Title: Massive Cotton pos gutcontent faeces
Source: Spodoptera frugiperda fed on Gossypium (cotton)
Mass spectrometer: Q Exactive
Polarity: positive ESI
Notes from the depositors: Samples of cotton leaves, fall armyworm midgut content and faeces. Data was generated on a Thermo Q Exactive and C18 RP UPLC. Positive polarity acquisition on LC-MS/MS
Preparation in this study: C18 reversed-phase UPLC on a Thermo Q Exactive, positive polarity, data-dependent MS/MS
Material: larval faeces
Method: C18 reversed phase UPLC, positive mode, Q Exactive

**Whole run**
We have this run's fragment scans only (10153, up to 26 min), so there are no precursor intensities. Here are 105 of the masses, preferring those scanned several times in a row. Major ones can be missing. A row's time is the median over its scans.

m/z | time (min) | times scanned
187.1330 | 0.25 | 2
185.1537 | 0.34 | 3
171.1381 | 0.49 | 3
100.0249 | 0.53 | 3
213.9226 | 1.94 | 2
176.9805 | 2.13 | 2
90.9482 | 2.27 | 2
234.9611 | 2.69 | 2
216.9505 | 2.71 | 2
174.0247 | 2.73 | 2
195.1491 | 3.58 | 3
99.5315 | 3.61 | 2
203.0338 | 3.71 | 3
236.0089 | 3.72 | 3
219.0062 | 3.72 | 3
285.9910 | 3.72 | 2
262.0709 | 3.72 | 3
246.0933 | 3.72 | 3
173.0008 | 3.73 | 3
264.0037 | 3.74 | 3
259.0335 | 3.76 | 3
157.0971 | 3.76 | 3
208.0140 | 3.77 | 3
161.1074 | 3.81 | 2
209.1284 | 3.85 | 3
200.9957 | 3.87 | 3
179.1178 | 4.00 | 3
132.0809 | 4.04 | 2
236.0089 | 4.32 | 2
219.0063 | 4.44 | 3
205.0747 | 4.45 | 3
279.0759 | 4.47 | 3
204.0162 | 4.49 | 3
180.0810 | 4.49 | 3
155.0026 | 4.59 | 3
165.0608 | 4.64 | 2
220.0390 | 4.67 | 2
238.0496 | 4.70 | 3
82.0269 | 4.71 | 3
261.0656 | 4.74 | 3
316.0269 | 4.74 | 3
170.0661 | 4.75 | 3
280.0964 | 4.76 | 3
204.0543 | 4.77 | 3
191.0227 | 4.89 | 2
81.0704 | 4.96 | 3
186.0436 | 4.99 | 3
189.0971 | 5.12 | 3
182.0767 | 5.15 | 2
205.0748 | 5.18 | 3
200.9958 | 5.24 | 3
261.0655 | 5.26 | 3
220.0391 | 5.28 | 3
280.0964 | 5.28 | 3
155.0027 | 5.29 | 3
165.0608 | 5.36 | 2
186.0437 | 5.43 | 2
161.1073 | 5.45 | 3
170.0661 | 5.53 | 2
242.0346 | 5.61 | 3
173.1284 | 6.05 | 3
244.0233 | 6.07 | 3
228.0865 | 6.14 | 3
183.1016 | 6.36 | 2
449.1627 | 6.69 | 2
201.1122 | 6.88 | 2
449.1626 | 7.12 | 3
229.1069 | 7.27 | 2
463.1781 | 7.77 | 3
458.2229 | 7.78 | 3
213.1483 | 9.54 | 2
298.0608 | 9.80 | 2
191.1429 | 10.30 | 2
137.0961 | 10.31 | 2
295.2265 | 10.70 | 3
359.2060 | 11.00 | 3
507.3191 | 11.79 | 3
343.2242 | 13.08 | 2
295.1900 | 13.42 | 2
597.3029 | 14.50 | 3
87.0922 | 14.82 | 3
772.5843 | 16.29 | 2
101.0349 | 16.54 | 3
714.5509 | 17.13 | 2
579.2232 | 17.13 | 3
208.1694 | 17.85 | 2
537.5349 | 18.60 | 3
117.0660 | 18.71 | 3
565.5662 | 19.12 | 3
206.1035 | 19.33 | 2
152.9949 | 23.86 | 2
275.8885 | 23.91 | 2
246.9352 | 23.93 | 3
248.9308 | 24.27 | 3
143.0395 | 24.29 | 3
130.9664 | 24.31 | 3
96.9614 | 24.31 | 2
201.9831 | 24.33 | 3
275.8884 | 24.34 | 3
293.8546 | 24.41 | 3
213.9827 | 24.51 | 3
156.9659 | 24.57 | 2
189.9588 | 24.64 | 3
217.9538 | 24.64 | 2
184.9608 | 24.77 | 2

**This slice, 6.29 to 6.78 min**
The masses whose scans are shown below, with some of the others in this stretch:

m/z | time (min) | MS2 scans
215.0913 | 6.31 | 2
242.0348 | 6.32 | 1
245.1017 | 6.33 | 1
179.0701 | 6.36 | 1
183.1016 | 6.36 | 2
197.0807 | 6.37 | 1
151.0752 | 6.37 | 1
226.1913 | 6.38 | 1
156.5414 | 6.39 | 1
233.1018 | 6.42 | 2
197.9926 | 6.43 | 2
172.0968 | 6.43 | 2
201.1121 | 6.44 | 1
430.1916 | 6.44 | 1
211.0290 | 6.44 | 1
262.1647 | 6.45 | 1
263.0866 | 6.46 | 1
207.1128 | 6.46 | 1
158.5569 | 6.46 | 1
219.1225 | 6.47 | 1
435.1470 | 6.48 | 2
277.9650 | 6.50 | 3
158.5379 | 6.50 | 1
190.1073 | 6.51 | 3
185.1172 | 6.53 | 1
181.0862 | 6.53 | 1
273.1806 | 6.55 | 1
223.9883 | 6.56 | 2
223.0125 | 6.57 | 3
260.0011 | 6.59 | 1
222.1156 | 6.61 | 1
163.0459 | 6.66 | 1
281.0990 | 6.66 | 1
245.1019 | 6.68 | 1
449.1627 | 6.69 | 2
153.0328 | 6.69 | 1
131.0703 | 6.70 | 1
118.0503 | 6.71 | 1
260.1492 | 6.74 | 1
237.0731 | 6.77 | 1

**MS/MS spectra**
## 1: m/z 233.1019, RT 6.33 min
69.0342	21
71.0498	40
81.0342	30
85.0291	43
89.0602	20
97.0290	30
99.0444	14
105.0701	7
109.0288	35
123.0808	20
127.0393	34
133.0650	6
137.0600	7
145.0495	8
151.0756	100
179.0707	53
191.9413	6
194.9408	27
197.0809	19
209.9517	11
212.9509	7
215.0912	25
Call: Ion formula C10H17O6+; adduct and structure open. Estimated probability 0.98.
Fragment ions:
215.0912 C10H15O5+ loss of H2O
197.0809 C10H13O4+ loss of 2 H2O
179.0707 C10H11O3+ loss of 3 H2O
151.0756 C9H11O2+
145.0495 C6H9O4+ loss of C4H8O2
137.0600 C8H9O2+
133.0650 C9H9O+
127.0393 C6H7O3+
123.0808 C8H11O+
109.0288 C6H5O2+
105.0701 C8H9+
99.0444 C5H7O2+
97.0290 C5H5O2+
89.0602 C4H9O2+
85.0291 C4H5O2+
81.0342 C5H5O+
71.0498 C4H7O+
69.0342 C4H5O+

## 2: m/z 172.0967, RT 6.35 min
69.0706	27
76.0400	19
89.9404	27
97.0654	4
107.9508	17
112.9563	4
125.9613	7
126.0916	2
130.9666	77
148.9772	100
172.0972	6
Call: Ion formula C8H14NO3+; adduct and structure open. This ion alone may not settle the call. Much of the strong signal is not assigned to this ion.

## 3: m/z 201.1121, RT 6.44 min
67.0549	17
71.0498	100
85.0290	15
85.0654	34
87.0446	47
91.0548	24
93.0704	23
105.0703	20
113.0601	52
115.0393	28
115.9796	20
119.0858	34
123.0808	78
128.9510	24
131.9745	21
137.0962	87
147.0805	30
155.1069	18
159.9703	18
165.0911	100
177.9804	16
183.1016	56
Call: Ion formula C10H17O4+; adduct and structure open. Estimated probability 0.99.
Fragment ions:
183.1016 C10H15O3+ loss of H2O
165.0911 C10H13O2+ loss of 2 H2O
155.1069 C9H15O2+ loss of CH2O2
147.0805 C10H11O+ loss of 3 H2O
137.0962 C9H13O+ loss of CH2O2 + H2O
123.0808 C8H11O+ loss of C2H6O3
119.0858 C9H11+
115.0393 C5H7O3+ loss of C5H10O
113.0601 C6H9O2+ loss of C4H8O2
105.0703 C8H9+
93.0704 C7H9+
91.0548 C7H7+
87.0446 C4H7O2+
85.0654 C5H9O+
85.0290 C4H5O2+
71.0498 C4H7O+
67.0549 C5H7+

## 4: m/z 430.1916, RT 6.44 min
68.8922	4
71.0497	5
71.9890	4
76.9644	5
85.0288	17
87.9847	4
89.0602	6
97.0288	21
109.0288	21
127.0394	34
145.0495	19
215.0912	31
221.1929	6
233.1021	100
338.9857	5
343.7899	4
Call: Ion C16H32NO12+, likely [M+NH4]+ of C16H28O12; structure open. Estimated probability 0.98. Class: Organooxygen compounds.
Fragment ions:
233.1021 C10H17O6+
215.0912 C10H15O5+
145.0495 C6H9O4+
127.0394 C6H7O3+
109.0288 C6H5O2+
97.0288 C5H5O2+
89.0602 C4H9O2+
85.0288 C4H5O2+
71.0497 C4H7O+
Candidates for C16H28O12 [M+NH4]+, with the chance of each:
0.12 CC(C)C(=O)OCC1OC(OC2OC(CO)C(O)C(O)C2O)C(O)C(O)C1O
0.10 CC(C)C(=O)OC1C(OC2OC(CO)C(O)C(O)C2O)OC(CO)C(O)C1O
0.08 CC(C)C(=O)OCC1(OC2OC(CO)C(O)C(O)C2O)OC(CO)C(O)C1O
0.08 CC(C)C(=O)OC1C(CO)OC(OC2(CO)OC(CO)C(O)C2O)C(O)C1O
0.08 CCCC(=O)OCC1OC(OC2(CO)OC(CO)C(O)C2O)C(O)C(O)C1O
0.54 not listed

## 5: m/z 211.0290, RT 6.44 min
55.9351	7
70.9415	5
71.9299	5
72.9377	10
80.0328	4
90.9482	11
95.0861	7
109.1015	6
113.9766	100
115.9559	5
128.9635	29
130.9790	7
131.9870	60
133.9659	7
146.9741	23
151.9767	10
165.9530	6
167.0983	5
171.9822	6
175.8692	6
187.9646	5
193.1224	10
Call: Reads as inorganic or metal-containing ion. Estimated probability 0.80.

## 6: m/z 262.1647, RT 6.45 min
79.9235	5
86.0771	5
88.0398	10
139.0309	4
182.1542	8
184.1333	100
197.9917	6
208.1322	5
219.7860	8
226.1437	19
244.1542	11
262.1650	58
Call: Ion C12H24NO5+, likely [M+H]+ of C12H23NO5; structure open. Estimated probability 0.93.
Fragment ions:
262.1650 C12H24NO5+ (precursor)
244.1542 C12H22NO4+ loss of H2O
226.1437 C12H20NO3+ loss of 2 H2O
184.1333 C10H18NO2+ loss of C2H6O3
182.1542 C11H20NO+ loss of CH4O4
88.0398 C3H6NO2+

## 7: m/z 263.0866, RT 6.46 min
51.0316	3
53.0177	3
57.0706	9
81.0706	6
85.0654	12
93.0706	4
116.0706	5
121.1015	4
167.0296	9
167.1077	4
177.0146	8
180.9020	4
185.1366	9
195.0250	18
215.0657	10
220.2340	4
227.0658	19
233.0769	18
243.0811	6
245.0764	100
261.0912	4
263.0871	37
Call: Neutral losses: H2O to 245.0764, CH2O to 233.0769, 2 H2O to 227.0658, C5H8 to 195.0250. By mass alone: 85.0654 C5H9O+, 81.0706 C6H9+, 57.0706 C4H9+. Tentative formulas, best first: C11H20O3PS+, score 0.31.

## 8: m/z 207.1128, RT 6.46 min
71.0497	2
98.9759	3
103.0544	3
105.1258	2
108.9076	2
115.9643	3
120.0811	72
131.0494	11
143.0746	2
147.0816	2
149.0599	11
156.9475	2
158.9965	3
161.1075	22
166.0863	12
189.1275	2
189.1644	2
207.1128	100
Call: Ion C11H15N2O2+, likely [M+H]+ of C11H14N2O2; structure open. Estimated probability 0.98. Class: Carboxylic acids and derivatives.
Fragment ions:
207.1128 C11H15N2O2+ (precursor)
166.0863 C9H12NO2+ loss of C2H3N
161.1075 C10H13N2+ loss of CH2O2
149.0599 C9H9O2+ loss of C2H6N2
131.0494 C9H7O+ loss of C2H8N2O
120.0811 C8H10N+ loss of C3H5NO2
103.0544 C8H7+
Candidates for C11H14N2O2 [M+H]+, with the chance of each:
0.20 CC(=N)NC(Cc1ccccc1)C(=O)O (in silico)
0.80 not listed

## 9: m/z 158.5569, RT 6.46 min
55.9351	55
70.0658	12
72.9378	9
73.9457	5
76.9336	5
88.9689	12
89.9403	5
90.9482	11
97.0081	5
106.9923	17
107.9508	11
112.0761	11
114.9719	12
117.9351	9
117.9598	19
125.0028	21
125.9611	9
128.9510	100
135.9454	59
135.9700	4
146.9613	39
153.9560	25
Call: Reads as inorganic or metal-containing ion. Estimated probability 0.80.

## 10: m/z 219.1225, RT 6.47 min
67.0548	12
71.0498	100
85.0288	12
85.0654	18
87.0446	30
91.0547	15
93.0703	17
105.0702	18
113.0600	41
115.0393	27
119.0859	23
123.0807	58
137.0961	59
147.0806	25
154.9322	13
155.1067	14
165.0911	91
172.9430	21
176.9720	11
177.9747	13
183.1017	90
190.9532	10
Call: Ion C10H19O5+, likely [M+H]+ of C10H18O5; structure open. Estimated probability 0.94.
Fragment ions:
183.1017 C10H15O3+ loss of 2 H2O
165.0911 C10H13O2+ loss of 3 H2O
155.1067 C9H15O2+ loss of CH2O2 + H2O
147.0806 C10H11O+
137.0961 C9H13O+
123.0807 C8H11O+
119.0859 C9H11+
115.0393 C5H7O3+
113.0600 C6H9O2+
105.0702 C8H9+
93.0703 C7H9+
91.0547 C7H7+
87.0446 C4H7O2+
85.0654 C5H9O+
85.0288 C4H5O2+
71.0498 C4H7O+
67.0548 C5H7+

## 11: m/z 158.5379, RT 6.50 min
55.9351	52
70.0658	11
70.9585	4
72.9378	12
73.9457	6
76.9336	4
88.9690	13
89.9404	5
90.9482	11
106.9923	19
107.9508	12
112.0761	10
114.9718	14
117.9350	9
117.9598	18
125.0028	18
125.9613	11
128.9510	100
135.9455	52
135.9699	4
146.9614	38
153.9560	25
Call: Unassigned.

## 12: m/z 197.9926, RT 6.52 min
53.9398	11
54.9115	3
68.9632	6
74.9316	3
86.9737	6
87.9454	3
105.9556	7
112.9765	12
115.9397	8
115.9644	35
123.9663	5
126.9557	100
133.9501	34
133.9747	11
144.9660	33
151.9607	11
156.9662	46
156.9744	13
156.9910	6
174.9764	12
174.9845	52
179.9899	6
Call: Reads as inorganic or metal-containing ion. Estimated probability 0.80.

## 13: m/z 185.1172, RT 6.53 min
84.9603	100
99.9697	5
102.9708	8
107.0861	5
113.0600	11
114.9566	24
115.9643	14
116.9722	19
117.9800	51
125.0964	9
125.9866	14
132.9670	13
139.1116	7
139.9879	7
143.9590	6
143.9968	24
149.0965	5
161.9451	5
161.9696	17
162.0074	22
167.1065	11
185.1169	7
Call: Best ion formula, uncertain: C10H17O3+. This spectrum alone may not be enough to confirm it. Much of the strong signal is not assigned to this ion.

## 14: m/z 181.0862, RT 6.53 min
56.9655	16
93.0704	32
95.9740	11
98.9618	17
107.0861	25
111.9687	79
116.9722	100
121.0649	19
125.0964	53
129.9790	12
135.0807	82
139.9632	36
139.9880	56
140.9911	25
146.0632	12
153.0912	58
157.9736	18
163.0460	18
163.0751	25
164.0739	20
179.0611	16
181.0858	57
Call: Best ion formula, uncertain: C10H13O3+.

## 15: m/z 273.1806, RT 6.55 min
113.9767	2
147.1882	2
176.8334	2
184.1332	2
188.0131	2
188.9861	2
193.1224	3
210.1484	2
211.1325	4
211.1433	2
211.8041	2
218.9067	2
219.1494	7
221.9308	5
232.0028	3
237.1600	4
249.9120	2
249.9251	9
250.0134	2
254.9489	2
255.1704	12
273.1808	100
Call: Best ion formula, uncertain: C13H25N2O4+.

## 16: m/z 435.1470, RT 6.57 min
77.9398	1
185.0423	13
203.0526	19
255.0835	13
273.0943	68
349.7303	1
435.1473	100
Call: Appears at about the same time as scan 4, and the two masses fit one molecule, C16H28O12, as [M+NH4]+ there and [M+Na]+ here. The ion is then C16H28NaO12+.
Fragment ions:
435.1473 C16H28NaO12+ (precursor)
273.0943 C10H18NaO7+
203.0526 C6H12NaO6+
185.0423 C6H10NaO5+
Candidates for C16H28O12 [M+Na]+, with the chance of each:
0.05 CCCC(=O)OCC1OC(OC2(CO)OC(CO)C(O)C2O)C(O)C(O)C1O
0.03 CC(C)C(=O)OCC1OC(OC2(CO)OC(CO)C(O)C2O)C(O)C(O)C1O
0.03 CC(C)C(=O)OCC1(OC2OC(CO)C(O)C(O)C2O)OC(CO)C(O)C1O
0.89 not listed

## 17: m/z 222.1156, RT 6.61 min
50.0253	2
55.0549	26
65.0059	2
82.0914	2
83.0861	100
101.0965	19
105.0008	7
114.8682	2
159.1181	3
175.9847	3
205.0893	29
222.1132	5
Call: Ion formula C9H20NO3S+; adduct and structure open. Estimated probability 0.99.
Fragment ions:
205.0893 C9H17O3S+ loss of NH3
105.0008 C3H5O2S+
101.0965 C6H13O+
83.0861 C6H11+
55.0549 C4H7+

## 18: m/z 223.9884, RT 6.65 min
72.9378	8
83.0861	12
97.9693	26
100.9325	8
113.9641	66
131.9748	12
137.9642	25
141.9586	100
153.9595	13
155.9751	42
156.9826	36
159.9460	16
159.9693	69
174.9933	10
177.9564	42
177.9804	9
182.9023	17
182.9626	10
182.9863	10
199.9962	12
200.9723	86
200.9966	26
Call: Reads as inorganic or metal-containing ion. Estimated probability 0.80.

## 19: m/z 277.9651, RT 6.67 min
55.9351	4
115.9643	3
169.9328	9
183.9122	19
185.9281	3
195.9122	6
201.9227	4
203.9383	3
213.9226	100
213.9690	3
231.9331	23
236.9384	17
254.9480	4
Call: Reads as inorganic or metal-containing ion. Estimated probability 0.80.

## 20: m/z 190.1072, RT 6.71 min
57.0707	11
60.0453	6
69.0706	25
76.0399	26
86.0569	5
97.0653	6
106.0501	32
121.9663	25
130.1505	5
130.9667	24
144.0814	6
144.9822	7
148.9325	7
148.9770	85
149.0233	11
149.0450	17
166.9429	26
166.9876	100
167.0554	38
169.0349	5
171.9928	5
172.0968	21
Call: Ion formula C8H16NO4+; adduct and structure open. Much of the strong signal is not assigned to this ion.

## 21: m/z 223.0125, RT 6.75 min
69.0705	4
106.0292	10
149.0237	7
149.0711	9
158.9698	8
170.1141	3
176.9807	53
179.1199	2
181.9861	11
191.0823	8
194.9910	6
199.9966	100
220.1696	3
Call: Reads as metal adduct ion. Estimated probability 0.66.

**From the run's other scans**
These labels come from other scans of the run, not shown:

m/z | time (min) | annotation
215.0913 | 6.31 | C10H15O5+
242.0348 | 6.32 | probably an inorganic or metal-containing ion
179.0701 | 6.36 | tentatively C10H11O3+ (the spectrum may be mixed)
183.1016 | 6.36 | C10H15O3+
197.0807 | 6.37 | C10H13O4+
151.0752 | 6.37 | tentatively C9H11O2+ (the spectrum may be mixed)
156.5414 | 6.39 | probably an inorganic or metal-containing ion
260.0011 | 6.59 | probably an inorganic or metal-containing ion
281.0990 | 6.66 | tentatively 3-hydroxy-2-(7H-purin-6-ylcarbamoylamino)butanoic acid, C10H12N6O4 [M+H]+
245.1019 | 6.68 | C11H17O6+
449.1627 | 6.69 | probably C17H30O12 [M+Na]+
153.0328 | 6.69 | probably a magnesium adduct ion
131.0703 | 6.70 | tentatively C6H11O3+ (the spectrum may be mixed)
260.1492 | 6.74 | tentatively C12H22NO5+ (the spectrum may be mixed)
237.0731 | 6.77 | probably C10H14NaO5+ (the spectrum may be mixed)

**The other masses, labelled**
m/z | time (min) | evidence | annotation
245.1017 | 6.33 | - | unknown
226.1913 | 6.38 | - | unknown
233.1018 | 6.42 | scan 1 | C10H17O6+
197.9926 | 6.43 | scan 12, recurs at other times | probably an inorganic or metal-containing ion (perhaps background, or a peak's tail)
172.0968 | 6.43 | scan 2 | probably C8H14NO3+ (the spectrum may be mixed)
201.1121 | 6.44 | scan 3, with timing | probably [M+H-H2O]+ of the molecule that gives 219.1225 (C10H18O5)
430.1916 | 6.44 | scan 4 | probably C16H28O12 [M+NH4]+
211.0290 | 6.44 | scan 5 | probably an inorganic or metal-containing ion
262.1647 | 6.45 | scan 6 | probably C12H23NO5 [M+H]+
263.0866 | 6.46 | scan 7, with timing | probably [M+2Na-H]+ of the molecule that gives 219.1225 (C10H18O5)
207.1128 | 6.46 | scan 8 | probably C11H14N2O2 [M+H]+
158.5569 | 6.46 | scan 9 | probably an inorganic or metal-containing ion
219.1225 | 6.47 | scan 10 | probably C10H18O5 [M+H]+
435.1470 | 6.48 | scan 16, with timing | probably [M+Na]+ of the molecule that gives 430.1916 (C16H28O12)
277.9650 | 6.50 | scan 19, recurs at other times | probably an inorganic or metal-containing ion (perhaps background, or a peak's tail)
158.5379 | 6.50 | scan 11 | unknown
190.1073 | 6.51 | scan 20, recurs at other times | probably C8H16NO4+ (the spectrum may be mixed) (perhaps background, or a peak's tail)
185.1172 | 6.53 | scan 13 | tentatively C10H17O3+ (the spectrum may be mixed)
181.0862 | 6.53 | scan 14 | tentatively C10H13O3+
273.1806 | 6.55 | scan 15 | tentatively C13H25N2O4+
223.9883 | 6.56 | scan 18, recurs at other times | probably an inorganic or metal-containing ion (perhaps background, or a peak's tail)
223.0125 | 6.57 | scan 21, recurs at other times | probably a metal adduct ion (perhaps background, or a peak's tail)
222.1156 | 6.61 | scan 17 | C9H20NO3S+
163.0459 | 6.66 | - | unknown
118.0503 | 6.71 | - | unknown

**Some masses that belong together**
- At 6.44 min, 2 masses probably come from one molecule, C16H28O12: 430.1916 [M+NH4]+ and 435.1470 [M+Na]+.
- At 6.47 min, 3 masses probably come from one molecule, C10H18O5: 219.1225 [M+H]+, 201.1121 [M+H-H2O]+ and 263.0866 [M+2Na-H]+.